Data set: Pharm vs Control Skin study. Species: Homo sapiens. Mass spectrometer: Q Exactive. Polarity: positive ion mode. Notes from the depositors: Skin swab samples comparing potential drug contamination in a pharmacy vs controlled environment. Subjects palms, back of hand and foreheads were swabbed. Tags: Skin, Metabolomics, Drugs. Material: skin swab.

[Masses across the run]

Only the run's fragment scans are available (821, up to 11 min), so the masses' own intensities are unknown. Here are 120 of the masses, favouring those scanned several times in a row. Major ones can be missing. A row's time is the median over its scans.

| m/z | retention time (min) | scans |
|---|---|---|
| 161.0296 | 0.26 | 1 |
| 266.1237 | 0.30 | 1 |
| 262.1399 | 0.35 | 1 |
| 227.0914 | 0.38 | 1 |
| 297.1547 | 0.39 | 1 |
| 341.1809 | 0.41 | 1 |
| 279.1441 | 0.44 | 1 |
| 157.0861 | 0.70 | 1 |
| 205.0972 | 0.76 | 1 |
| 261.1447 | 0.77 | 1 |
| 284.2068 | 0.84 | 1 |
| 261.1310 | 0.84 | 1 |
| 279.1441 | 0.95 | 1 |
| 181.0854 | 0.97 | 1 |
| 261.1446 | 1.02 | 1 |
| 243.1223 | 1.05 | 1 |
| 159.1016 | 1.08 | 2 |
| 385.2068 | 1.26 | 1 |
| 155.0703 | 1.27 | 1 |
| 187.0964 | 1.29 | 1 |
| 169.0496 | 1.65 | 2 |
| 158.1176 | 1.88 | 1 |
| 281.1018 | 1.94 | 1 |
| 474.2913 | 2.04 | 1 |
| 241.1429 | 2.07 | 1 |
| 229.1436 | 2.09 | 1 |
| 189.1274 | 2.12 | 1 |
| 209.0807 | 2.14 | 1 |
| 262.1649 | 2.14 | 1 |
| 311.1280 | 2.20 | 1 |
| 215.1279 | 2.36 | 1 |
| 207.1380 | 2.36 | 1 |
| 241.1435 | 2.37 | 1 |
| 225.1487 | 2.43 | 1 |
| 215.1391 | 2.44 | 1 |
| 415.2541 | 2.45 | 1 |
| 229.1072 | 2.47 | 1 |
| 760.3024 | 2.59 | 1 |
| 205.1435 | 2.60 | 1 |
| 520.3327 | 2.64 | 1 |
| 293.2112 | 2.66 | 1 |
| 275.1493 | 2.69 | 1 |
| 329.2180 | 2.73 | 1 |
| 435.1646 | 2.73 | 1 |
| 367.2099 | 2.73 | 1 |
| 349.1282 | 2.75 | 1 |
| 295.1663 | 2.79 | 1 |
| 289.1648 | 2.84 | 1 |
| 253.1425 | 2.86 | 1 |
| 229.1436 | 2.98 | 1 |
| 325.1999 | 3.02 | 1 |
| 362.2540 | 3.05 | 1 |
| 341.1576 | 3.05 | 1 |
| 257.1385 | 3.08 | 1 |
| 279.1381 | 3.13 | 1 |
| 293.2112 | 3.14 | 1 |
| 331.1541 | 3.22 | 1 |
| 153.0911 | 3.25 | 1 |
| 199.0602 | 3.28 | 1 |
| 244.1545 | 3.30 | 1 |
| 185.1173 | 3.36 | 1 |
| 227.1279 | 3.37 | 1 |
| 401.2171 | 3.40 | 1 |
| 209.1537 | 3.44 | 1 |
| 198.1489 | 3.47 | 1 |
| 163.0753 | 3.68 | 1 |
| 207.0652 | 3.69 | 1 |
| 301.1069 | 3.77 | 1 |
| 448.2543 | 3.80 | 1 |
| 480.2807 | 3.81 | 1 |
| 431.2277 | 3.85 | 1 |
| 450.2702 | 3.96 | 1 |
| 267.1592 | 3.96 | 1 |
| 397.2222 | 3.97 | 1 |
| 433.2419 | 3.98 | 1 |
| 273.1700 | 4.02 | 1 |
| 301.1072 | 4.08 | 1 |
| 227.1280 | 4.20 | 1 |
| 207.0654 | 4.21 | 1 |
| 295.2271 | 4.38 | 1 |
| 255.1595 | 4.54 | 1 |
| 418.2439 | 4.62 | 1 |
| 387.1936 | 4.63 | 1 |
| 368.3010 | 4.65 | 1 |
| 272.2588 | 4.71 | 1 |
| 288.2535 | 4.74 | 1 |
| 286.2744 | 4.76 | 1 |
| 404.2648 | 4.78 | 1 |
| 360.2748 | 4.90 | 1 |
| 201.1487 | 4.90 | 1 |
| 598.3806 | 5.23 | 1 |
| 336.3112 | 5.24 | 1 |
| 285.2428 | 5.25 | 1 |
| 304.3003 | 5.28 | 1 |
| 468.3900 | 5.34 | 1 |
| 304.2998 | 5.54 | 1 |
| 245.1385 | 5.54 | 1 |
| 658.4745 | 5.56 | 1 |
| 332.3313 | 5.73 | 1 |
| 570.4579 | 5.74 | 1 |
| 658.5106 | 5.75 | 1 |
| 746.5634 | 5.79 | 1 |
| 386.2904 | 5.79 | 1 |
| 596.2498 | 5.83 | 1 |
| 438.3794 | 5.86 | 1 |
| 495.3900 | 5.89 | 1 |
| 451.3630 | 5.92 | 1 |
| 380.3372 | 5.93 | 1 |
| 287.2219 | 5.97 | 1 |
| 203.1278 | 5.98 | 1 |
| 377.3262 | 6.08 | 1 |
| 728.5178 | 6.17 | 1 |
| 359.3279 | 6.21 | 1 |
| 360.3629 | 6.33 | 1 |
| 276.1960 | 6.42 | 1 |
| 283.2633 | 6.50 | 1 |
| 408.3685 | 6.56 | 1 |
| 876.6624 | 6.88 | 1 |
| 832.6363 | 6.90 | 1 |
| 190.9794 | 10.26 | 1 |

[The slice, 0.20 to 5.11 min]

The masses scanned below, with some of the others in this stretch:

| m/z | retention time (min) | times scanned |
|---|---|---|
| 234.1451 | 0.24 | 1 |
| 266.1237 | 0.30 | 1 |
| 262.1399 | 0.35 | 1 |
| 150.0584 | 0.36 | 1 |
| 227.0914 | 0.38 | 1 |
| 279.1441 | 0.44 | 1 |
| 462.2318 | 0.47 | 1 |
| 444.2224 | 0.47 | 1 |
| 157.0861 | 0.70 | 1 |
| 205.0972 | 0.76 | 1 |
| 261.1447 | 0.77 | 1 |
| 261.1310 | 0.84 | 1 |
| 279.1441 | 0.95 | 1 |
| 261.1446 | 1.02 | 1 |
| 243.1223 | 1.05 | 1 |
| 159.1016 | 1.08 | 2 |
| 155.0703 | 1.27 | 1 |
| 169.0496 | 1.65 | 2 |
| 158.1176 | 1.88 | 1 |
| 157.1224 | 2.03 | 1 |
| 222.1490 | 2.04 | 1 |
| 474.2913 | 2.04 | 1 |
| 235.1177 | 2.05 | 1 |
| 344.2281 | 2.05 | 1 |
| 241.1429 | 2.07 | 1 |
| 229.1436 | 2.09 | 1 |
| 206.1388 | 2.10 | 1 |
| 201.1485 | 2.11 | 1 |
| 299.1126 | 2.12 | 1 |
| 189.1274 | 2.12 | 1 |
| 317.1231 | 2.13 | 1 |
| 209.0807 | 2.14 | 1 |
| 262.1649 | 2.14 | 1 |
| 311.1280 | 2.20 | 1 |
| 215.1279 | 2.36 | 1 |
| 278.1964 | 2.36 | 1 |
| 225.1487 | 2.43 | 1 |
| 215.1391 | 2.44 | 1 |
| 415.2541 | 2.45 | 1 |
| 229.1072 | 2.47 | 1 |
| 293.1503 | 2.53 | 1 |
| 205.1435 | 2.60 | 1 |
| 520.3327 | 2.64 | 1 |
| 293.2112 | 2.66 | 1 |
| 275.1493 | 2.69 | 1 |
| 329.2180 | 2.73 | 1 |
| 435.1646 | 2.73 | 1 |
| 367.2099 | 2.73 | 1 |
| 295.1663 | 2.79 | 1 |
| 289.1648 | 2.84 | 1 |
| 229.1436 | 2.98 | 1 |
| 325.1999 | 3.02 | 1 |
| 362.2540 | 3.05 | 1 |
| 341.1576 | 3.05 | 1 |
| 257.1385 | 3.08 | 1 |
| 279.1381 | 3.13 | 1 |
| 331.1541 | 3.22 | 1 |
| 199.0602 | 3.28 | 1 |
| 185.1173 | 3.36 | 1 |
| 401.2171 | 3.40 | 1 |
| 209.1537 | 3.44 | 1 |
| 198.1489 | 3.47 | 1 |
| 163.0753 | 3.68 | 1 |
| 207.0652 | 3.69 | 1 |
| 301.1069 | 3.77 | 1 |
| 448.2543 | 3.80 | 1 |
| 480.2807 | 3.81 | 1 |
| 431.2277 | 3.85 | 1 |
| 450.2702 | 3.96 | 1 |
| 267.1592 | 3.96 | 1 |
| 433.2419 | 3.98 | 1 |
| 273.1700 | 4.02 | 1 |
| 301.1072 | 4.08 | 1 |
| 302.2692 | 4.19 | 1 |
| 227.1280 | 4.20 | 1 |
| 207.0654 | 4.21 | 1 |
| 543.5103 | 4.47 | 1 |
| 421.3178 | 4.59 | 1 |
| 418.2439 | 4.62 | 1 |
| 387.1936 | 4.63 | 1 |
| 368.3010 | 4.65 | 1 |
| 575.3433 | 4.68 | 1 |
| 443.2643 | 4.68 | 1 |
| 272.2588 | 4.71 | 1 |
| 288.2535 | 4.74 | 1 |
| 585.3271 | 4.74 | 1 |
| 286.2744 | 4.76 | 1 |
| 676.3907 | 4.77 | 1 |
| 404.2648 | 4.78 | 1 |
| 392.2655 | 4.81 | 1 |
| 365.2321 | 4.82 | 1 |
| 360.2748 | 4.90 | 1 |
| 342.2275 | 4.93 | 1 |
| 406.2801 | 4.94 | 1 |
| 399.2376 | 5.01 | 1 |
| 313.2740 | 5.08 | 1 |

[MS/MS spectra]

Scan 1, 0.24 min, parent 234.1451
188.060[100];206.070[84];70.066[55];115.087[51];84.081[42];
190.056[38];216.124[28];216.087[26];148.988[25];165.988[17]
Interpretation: Tentative composition C9H20N3O4+. Much of the strong signal is not assigned to this ion.

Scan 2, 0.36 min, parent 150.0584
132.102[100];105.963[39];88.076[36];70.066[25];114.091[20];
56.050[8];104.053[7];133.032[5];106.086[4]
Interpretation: The ion is C5H12NO2S+.

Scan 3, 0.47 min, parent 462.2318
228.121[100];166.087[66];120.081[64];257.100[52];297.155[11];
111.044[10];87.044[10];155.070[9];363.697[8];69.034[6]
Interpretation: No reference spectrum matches. Formula: undetermined. Small ions: 166.087 C9H12NO2+, 155.070 C8H11O3+, 120.081 C8H10N+, 111.044 C6H7O2+, 87.044 C4H7O2+, 69.034 C4H5O+. Commonly read as 120.081 (phenylalanine immonium), though other structures fit.

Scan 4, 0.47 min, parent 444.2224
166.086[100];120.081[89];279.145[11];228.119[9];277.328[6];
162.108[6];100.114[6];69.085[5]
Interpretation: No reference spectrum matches. Tentative formulas, best first: C21H34NO9+ 0.27. Small ions: 166.086 C9H12NO2+, 120.081 C8H10N+. Commonly read as 120.081 (phenylalanine immonium), though other structures fit.

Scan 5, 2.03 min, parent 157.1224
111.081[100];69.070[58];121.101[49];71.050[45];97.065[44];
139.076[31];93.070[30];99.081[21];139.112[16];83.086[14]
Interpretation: C9H17O2+; most likely C9H16O2 as [M+H]+. No structure assigned. Confidence 0.98.
Peak assignments:
  m/z 69.070 C5H9+ (loss of C4H8O2)
  m/z 71.050 C4H7O+ (loss of C5H10O)
  m/z 83.086 C6H11+ (loss of C3H6O2)
  m/z 93.070 C7H9+
  m/z 97.065 C6H9O+ (loss of C3H8O)
  m/z 99.081 C6H11O+ (loss of C3H6O)
  m/z 111.081 C7H11O+ (loss of C2H6O)
  m/z 121.101 C9H13+ (loss of 2 H2O)
  m/z 139.112 C9H15O+ (loss of H2O)
Possible structures for C9H16O2 [M+H]+ (probability):
  2-methyloctane-4,5-dione, CCCC(=O)C(=O)CC(C)C, p=8%
  4-Hydroxynonenal, CCCCCC(O)C=CC=O, p=4%
  other, p=88%

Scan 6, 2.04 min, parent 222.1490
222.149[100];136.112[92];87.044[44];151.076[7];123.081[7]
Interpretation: The ion is C13H20NO2+. Confidence 1.00.
Peak assignments:
  m/z 87.044 C4H7O2+
  m/z 123.081 C8H11O+ (loss of C5H9NO)
  m/z 136.112 C9H14N+ (loss of C4H6O2)
  m/z 151.076 C9H11O2+ (loss of C4H9N)
  m/z 222.149 C13H20NO2+ (precursor)

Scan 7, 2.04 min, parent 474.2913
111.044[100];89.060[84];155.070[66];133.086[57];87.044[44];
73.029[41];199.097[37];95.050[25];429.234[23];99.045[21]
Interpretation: Tentative composition C20H44NO11+. Another ion of the same compound would help confirm this. Confidence 0.70.
Peak assignments:
  m/z 73.029 C3H5O2+
  m/z 87.044 C4H7O2+
  m/z 89.060 C4H9O2+
  m/z 95.050 C6H7O+
  m/z 99.045 C5H7O2+
  m/z 111.044 C6H7O2+
  m/z 133.086 C6H13O3+
  m/z 155.070 C8H11O3+
  m/z 199.097 C10H15O4+
  m/z 429.234 C18H37O11+ (loss of C2H7N)

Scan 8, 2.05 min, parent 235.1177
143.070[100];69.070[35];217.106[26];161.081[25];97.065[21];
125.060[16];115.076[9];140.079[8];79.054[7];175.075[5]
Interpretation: C10H19O6+; most likely C10H18O6 as [M+H]+. No structure assigned. Confidence 1.00. Likely class: Hydroxy acids and derivatives.
Peak assignments:
  m/z 69.070 C5H9+
  m/z 79.054 C6H7+
  m/z 97.065 C6H9O+
  m/z 115.076 C6H11O2+
  m/z 125.060 C7H9O2+
  m/z 143.070 C7H11O3+ (loss of C3H8O3)
  m/z 161.081 C7H13O4+ (loss of C3H6O2)
  m/z 217.106 C10H17O5+ (loss of H2O)
Possible structures for C10H18O6 [M+H]+ (probability):
  7-(2,3-dihydroxypropoxy)-7-oxoheptanoic acid, O=C(O)CCCCCC(=O)OCC(O)CO (in silico), p=12%
  O=C(O)CCCCCC(=O)OC(CO)CO (in silico), p=5%
  CC(CC(C)C(=O)OC(CO)CO)C(=O)O, p=3%
  other, p=80%

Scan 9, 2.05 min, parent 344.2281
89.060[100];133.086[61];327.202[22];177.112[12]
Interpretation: [M+NH4]+ of C14H30O8: heptaethylene glycol, OCCOCCOCCOCCOCCOCCOCCO. Confidence 0.96. Likely class: Organooxygen compounds.
Peak assignments:
  m/z 89.060 C4H9O2+ (*CCOCCO)
  m/z 133.086 C6H13O3+ (*CCOCCOCCO)
  m/z 177.112 C8H17O4+ (*CCOCCOCCOCCO)
  m/z 327.202 C14H31O8+ (loss of NH3)
Possible structures for C14H30O8 [M+NH4]+ (probability):
  heptaethylene glycol, OCCOCCOCCOCCOCCOCCOCCO, p=96%
  other, p=4%

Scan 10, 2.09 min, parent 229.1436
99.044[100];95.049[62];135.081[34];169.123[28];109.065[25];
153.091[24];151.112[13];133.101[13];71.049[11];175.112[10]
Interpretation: C12H21O4+; most likely C12H20O4 as [M+H]+. No structure assigned. Confidence 0.97.
Peak assignments:
  m/z 71.049 C4H7O+
  m/z 95.049 C6H7O+
  m/z 99.044 C5H7O2+
  m/z 109.065 C7H9O+
  m/z 133.101 C10H13+
  m/z 135.081 C9H11O+
  m/z 151.112 C10H15O+ (loss of C2H6O3)
  m/z 153.091 C9H13O2+ (loss of C3H8O2)
  m/z 169.123 C10H17O2+ (loss of C2H4O2)
  m/z 175.112 C12H15O+ (loss of 3 H2O)

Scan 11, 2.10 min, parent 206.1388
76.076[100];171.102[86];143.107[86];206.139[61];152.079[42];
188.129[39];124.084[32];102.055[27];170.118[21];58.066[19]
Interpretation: The ion is C9H20NO4+. Confidence 1.00. Likely class: Fatty Acyls.
Peak assignments:
  m/z 58.066 C3H8N+
  m/z 76.076 C3H10NO+
  m/z 102.055 C4H8NO2+
  m/z 143.107 C8H15O2+ (loss of CH5NO2)
  m/z 170.118 C9H16NO2+ (loss of 2 H2O)
  m/z 171.102 C9H15O3+ (loss of H2O + NH3)
  m/z 188.129 C9H18NO3+ (loss of H2O)
  m/z 206.139 C9H20NO4+ (precursor)

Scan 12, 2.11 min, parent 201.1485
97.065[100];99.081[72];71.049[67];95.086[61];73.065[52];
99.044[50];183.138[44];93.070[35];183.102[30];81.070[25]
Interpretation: C11H21O3+; most likely C11H20O3 as [M+H]+. No structure assigned. Confidence 0.87.
Peak assignments:
  m/z 71.049 C4H7O+
  m/z 73.065 C4H9O+
  m/z 81.070 C6H9+
  m/z 93.070 C7H9+
  m/z 95.086 C7H11+
  m/z 97.065 C6H9O+
  m/z 99.044 C5H7O2+
  m/z 99.081 C6H11O+
  m/z 183.138 C11H19O2+ (loss of H2O)

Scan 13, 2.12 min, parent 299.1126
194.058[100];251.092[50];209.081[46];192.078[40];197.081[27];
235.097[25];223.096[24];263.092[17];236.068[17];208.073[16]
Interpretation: The ion is C14H19O7+. Confidence 0.98.
Peak assignments:
  m/z 192.078 C11H12O3+•
  m/z 194.058 C10H10O4+•
  m/z 197.081 C10H13O4+
  m/z 208.073 C11H12O4+•
  m/z 209.081 C11H13O4+ (loss of C3H6O3)
  m/z 223.096 C12H15O4+ (loss of C2H4O3)
  m/z 235.097 C13H15O4+ (loss of CH2O2 + H2O)
  m/z 236.068 C12H12O5+•
  m/z 251.092 C13H15O5+ (loss of CH4O2)
  m/z 263.092 C14H15O5+ (loss of 2 H2O)

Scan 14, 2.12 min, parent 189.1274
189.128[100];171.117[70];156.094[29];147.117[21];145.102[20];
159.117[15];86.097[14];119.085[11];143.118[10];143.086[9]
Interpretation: Precursor ion composition C13H17O+; no structure assigned.
Peak assignments:
  m/z 119.085 C9H11+ (loss of C4H6O)
  m/z 143.086 C11H11+ (loss of C2H6O)
  m/z 145.102 C11H13+ (loss of C2H4O)
  m/z 147.117 C11H15+ (loss of C2H2O)
  m/z 156.094 C12H12+•
  m/z 159.117 C12H15+ (loss of CH2O)
  m/z 171.117 C13H15+ (loss of H2O)
  m/z 189.128 C13H17O+ (precursor)

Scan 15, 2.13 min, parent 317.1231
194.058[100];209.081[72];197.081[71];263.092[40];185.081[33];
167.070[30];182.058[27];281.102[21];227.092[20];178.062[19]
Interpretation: C14H21O8+; most likely C14H20O8 as [M+H]+. No structure assigned. Confidence 0.97.
Peak assignments:
  m/z 167.070 C9H11O3+
  m/z 178.062 C10H10O3+•
  m/z 182.058 C9H10O4+•
  m/z 185.081 C9H13O4+
  m/z 194.058 C10H10O4+•
  m/z 197.081 C10H13O4+
  m/z 209.081 C11H13O4+
  m/z 227.092 C11H15O5+ (loss of C3H6O3)
  m/z 263.092 C14H15O5+ (loss of 3 H2O)
  m/z 281.102 C14H17O6+ (loss of 2 H2O)

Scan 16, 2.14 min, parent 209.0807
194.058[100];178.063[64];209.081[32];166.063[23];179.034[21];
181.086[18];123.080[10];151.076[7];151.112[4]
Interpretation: The ion is C11H13O4+. Confidence 0.99.
Peak assignments:
  m/z 123.080 C8H11O+ (loss of C3H2O3)
  m/z 151.076 C9H11O2+ (loss of C2H2O2)
  m/z 166.063 C9H10O3+•
  m/z 178.063 C10H10O3+•
  m/z 179.034 C9H7O4+ (loss of C2H6)
  m/z 181.086 C10H13O3+ (loss of CO)
  m/z 194.058 C10H10O4+•
  m/z 209.081 C11H13O4+ (precursor)

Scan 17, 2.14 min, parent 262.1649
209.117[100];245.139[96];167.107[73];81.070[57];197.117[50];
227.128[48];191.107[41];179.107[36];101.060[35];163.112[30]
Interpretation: C12H24NO5+; most likely C12H20O5 as [M+NH4]+. No structure assigned. Confidence 0.98.
Peak assignments:
  m/z 81.070 C6H9+
  m/z 101.060 C5H9O2+
  m/z 163.112 C11H15O+
  m/z 167.107 C10H15O2+
  m/z 179.107 C11H15O2+
  m/z 191.107 C12H15O2+
  m/z 197.117 C11H17O3+
  m/z 209.117 C12H17O3+ (loss of 2 H2O + NH3)
  m/z 227.128 C12H19O4+ (loss of H2O + NH3)
  m/z 245.139 C12H21O5+ (loss of NH3)

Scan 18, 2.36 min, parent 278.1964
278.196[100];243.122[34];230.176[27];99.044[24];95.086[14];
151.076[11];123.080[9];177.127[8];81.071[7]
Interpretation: Tentative composition C13H28NO5+. Another ion of the same compound would help confirm this. Confidence 0.55.
Peak assignments:
  m/z 81.071 C6H9+
  m/z 95.086 C7H11+
  m/z 99.044 C5H7O2+
  m/z 123.080 C8H11O+
  m/z 151.076 C9H11O2+
  m/z 177.127 C12H17O+
  m/z 230.176 C12H24NO3+ (loss of CH4O2)
  m/z 278.196 C13H28NO5+ (precursor)

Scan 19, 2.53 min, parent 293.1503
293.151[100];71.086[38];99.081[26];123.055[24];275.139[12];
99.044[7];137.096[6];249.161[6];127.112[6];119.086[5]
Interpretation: Tentative composition C15H21N2O4+. Confidence 0.87.
Peak assignments:
  m/z 71.086 C5H11+
  m/z 99.044 C5H7O2+
  m/z 99.081 C6H11O+
  m/z 119.086 C9H11+
  m/z 123.055 C6H7N2O+
  m/z 127.112 C8H15O+
  m/z 137.096 C9H13O+
  m/z 249.161 C14H21N2O2+ (loss of CO2)
  m/z 275.139 C15H19N2O3+ (loss of H2O)
  m/z 293.151 C15H21N2O4+ (precursor)

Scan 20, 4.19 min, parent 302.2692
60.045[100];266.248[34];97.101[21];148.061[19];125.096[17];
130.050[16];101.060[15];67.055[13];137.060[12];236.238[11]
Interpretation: C17H36NO3+; most likely C17H35NO3 as [M+H]+. No structure assigned. A better scan would help confirm this. Confidence 0.92.
Peak assignments:
  m/z 60.045 C2H6NO+
  m/z 67.055 C5H7+
  m/z 97.101 C7H13+
  m/z 101.060 C5H9O2+
  m/z 125.096 C8H13O+
  m/z 236.238 C16H30N+
  m/z 266.248 C17H32NO+ (loss of 2 H2O)

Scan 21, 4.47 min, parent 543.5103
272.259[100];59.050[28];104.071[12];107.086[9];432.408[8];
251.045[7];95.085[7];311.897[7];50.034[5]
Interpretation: Tentative composition C32H67N2O4+. Confidence 0.82.
Peak assignments:
  m/z 59.050 C3H7O+
  m/z 95.085 C7H11+
  m/z 104.071 C4H10NO2+
  m/z 107.086 C8H11+
  m/z 272.259 C16H34NO2+

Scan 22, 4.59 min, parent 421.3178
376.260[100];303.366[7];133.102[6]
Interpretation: Tentative composition C23H41N4O3+. Confidence 0.59.
Peak assignments:
  m/z 133.102 C10H13+
  m/z 376.260 C21H34N3O3+ (loss of C2H7N)

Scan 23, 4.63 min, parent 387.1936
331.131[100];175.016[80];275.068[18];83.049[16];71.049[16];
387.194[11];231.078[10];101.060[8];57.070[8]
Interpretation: Tentative composition C21H27N2O5+.

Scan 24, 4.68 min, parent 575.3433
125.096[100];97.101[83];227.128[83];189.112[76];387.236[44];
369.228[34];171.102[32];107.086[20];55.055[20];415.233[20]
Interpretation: Tentative composition C29H51O11+.
Peak assignments:
  m/z 55.055 C4H7+
  m/z 97.101 C7H13+
  m/z 107.086 C8H11+
  m/z 125.096 C8H13O+
  m/z 171.102 C9H15O3+
  m/z 189.112 C9H17O4+
  m/z 227.128 C12H19O4+
  m/z 369.228 C20H33O6+
  m/z 415.233 C21H35O8+

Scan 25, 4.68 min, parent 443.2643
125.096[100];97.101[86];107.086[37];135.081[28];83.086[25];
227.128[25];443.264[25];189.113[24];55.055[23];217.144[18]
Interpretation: Tentative composition C23H39O8+. Confidence 0.78.
Peak assignments:
  m/z 55.055 C4H7+
  m/z 83.086 C6H11+
  m/z 97.101 C7H13+
  m/z 107.086 C8H11+
  m/z 125.096 C8H13O+
  m/z 135.081 C9H11O+
  m/z 189.113 C9H17O4+
  m/z 217.144 C11H21O4+
  m/z 227.128 C12H19O4+
  m/z 443.264 C23H39O8+ (precursor)

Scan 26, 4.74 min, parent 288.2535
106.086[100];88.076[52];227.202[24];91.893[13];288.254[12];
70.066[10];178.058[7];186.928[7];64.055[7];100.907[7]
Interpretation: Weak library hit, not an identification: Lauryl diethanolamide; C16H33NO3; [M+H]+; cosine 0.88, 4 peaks. Tentative formulas, best first: C16H34NO3+ 0.34. Small ions: 106.086 C4H12NO2+, 88.076 C4H10NO+.

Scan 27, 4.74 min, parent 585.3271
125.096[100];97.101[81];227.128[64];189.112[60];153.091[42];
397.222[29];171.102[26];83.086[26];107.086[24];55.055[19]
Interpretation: Tentative composition C30H49O11+.
Peak assignments:
  m/z 55.055 C4H7+
  m/z 83.086 C6H11+
  m/z 97.101 C7H13+
  m/z 107.086 C8H11+
  m/z 125.096 C8H13O+
  m/z 153.091 C9H13O2+
  m/z 171.102 C9H15O3+
  m/z 189.112 C9H17O4+
  m/z 227.128 C12H19O4+
  m/z 397.222 C21H33O7+

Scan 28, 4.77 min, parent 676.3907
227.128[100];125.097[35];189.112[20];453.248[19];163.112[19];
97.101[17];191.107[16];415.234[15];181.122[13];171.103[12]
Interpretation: Tentative composition C33H58NO13+. Confidence 0.51.
Peak assignments:
  m/z 97.101 C7H13+
  m/z 125.097 C8H13O+
  m/z 163.112 C11H15O+
  m/z 181.122 C11H17O2+
  m/z 189.112 C9H17O4+
  m/z 191.107 C12H15O2+
  m/z 227.128 C12H19O4+
  m/z 415.234 C21H35O8+
  m/z 453.248 C24H37O8+

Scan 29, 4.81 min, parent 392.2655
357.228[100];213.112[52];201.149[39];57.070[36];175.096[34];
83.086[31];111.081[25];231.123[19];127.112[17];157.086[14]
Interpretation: C19H38NO7+; most likely C19H34O7 as [M+NH4]+. No structure assigned. Confidence 0.99. Likely class: Glycerolipids.
Peak assignments:
  m/z 57.070 C4H9+
  m/z 83.086 C6H11+
  m/z 111.081 C7H11O+
  m/z 127.112 C8H15O+
  m/z 157.086 C8H13O3+
  m/z 175.096 C8H15O4+
  m/z 201.149 C11H21O3+
  m/z 213.112 C11H17O4+
  m/z 231.123 C11H19O5+
  m/z 357.228 C19H33O6+ (loss of H2O + NH3)

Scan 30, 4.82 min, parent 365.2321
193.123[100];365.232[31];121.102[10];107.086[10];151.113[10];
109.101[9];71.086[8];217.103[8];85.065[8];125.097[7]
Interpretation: Tentative composition C21H33O5+. Confidence 0.74.
Peak assignments:
  m/z 71.086 C5H11+
  m/z 85.065 C5H9O+
  m/z 107.086 C8H11+
  m/z 109.101 C8H13+
  m/z 121.102 C9H13+
  m/z 125.097 C8H13O+
  m/z 193.123 C12H17O2+
  m/z 365.232 C21H33O5+ (precursor)

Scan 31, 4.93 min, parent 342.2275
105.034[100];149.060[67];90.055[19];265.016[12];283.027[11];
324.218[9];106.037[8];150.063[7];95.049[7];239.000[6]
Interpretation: C18H32NO5+; most likely C18H28O5 as [M+NH4]+. No structure assigned. Confidence 0.84. Likely class: Benzene and substituted derivatives.
Peak assignments:
  m/z 95.049 C6H7O+
  m/z 105.034 C7H5O+
  m/z 149.060 C9H9O2+
  m/z 324.218 C18H30NO4+ (loss of H2O)
Possible structures for C18H28O5 [M+NH4]+ (probability):
  2-[2-(2-pentoxyethoxy)ethoxy]ethyl benzoate, CCCCCOCCOCCOCCOC(=O)c1ccccc1, p=15%
  2-[2-[2-(2-methylbutoxy)ethoxy]ethoxy]ethyl benzoate, CCC(C)COCCOCCOCCOC(=O)c1ccccc1, p=12%
  other, p=73%

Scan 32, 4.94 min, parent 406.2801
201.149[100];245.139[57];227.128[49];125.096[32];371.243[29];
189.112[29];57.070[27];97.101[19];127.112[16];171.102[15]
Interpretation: Tentative composition C20H40NO7+.
Peak assignments:
  m/z 57.070 C4H9+
  m/z 97.101 C7H13+
  m/z 125.096 C8H13O+
  m/z 127.112 C8H15O+
  m/z 171.102 C9H15O3+
  m/z 189.112 C9H17O4+
  m/z 201.149 C11H21O3+
  m/z 245.139 C12H21O5+
  m/z 371.243 C20H35O6+ (loss of H2O + NH3)

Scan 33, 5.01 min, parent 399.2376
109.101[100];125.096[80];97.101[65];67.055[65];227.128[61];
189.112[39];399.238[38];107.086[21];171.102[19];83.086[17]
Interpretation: C21H35O7+; most likely C21H34O7 as [M+H]+. No structure assigned. Confidence 0.72.
Peak assignments:
  m/z 67.055 C5H7+
  m/z 83.086 C6H11+
  m/z 97.101 C7H13+
  m/z 107.086 C8H11+
  m/z 109.101 C8H13+
  m/z 125.096 C8H13O+
  m/z 171.102 C9H15O3+
  m/z 189.112 C9H17O4+
  m/z 227.128 C12H19O4+
  m/z 399.238 C21H35O7+ (precursor)

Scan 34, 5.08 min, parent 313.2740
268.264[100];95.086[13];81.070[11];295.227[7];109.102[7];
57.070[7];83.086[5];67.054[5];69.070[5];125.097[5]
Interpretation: The ion is C19H37O3+. Much of the strong signal is not assigned to this ion.

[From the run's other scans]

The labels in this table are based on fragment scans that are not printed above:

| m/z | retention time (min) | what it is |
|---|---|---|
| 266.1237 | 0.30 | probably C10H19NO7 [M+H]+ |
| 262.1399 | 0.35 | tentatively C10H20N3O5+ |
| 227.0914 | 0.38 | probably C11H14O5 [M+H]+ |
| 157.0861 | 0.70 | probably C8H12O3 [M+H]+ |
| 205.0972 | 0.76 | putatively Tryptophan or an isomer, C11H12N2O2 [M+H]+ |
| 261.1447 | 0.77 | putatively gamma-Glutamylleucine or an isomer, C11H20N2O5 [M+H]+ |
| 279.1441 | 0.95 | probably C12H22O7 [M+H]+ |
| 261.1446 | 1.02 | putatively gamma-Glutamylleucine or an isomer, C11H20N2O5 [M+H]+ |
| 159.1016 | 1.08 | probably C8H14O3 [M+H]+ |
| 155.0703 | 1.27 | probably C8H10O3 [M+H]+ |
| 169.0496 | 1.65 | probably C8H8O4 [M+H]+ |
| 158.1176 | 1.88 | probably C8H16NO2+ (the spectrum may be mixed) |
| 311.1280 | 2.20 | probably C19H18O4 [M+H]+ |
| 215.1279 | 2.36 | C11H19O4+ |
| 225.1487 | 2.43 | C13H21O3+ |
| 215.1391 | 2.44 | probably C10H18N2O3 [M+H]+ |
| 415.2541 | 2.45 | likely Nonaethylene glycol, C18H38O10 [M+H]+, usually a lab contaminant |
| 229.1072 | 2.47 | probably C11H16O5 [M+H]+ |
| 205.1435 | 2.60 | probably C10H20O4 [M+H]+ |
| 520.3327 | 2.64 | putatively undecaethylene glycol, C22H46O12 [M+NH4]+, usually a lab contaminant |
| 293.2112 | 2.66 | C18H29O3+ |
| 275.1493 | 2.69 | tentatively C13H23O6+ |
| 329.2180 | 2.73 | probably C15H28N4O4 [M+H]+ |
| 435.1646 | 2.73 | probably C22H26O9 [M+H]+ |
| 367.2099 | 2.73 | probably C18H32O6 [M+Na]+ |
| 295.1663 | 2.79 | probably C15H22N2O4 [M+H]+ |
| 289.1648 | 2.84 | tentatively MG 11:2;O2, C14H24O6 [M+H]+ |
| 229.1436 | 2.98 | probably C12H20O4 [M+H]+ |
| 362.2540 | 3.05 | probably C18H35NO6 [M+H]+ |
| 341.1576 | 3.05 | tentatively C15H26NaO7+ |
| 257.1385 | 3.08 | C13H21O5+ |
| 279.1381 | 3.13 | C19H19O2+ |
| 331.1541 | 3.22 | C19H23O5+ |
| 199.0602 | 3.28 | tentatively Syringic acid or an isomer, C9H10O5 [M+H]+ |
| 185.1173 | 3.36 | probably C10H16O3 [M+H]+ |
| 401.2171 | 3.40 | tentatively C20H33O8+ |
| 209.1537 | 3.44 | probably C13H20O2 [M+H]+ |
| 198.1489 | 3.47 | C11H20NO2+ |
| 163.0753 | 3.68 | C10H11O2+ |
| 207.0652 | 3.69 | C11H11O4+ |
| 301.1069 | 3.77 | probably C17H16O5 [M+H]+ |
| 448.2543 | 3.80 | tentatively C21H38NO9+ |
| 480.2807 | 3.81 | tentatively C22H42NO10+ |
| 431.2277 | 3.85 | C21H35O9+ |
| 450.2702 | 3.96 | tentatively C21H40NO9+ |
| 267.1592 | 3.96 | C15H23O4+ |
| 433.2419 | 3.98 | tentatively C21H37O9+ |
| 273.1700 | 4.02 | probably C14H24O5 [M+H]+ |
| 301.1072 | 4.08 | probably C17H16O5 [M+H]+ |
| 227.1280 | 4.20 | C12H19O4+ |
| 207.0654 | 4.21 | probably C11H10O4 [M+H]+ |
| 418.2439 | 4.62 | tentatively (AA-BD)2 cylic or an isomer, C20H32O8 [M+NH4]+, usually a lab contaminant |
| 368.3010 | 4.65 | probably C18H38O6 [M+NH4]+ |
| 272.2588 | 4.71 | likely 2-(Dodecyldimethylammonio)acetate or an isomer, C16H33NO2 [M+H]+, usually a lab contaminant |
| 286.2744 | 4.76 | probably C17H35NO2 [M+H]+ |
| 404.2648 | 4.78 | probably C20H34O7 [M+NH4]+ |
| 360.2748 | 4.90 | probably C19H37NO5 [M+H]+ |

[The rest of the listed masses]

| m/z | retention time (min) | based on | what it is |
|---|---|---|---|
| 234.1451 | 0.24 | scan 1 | tentatively C9H20N3O4+ (the spectrum may be mixed) |
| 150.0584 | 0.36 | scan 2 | probably C5H12NO2S+ |
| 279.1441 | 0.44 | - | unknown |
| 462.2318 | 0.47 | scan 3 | unknown |
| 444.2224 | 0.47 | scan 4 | unknown |
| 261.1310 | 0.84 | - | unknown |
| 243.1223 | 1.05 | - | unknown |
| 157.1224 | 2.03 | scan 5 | probably C9H16O2 [M+H]+ |
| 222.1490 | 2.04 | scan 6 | C13H20NO2+ |
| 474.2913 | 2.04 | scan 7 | tentatively C20H44NO11+ |
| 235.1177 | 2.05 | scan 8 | probably C10H18O6 [M+H]+ |
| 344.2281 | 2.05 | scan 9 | heptaethylene glycol, C14H30O8 [M+NH4]+, usually a lab contaminant |
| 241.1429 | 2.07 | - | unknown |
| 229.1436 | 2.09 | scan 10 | probably C12H20O4 [M+H]+ |
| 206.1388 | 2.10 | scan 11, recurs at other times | C9H20NO4+ (perhaps background, or a peak's tail) |
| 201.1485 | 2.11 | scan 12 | probably C11H20O3 [M+H]+ |
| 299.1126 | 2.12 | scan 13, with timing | probably [M+H-H2O]+ of the molecule that gives 317.1231 (C14H20O8) |
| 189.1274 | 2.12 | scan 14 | C13H17O+ |
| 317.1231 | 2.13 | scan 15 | probably C14H20O8 [M+H]+ |
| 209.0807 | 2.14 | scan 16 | C11H13O4+ |
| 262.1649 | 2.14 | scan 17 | probably C12H20O5 [M+NH4]+ |
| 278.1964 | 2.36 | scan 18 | tentatively C13H28NO5+ |
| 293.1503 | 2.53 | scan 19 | tentatively C15H21N2O4+ |
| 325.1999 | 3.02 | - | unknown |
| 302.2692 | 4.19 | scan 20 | probably C17H35NO3 [M+H]+ |
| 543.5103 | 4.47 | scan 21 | tentatively C32H67N2O4+ |
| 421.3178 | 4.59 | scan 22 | tentatively C23H41N4O3+ |
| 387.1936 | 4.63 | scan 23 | tentatively C21H27N2O5+ |
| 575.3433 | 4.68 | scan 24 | tentatively C29H51O11+ |
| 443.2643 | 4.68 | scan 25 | tentatively C23H39O8+ |
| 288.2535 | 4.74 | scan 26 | unknown |
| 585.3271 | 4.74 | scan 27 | tentatively C30H49O11+ |
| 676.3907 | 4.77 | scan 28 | tentatively C33H58NO13+ |
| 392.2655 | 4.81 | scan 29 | probably C19H34O7 [M+NH4]+ |
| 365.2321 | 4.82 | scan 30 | tentatively C21H33O5+ |
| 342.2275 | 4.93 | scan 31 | probably C18H28O5 [M+NH4]+ |
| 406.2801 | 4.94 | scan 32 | tentatively C20H40NO7+ |
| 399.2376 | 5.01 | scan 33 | probably C21H34O7 [M+H]+ |
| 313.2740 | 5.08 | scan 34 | probably C19H37O3+ (the spectrum may be mixed) |

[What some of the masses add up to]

- At 2.13 min, 2 masses probably come from one molecule, C14H20O8: 317.1231 [M+H]+ and 299.1126 [M+H-H2O]+.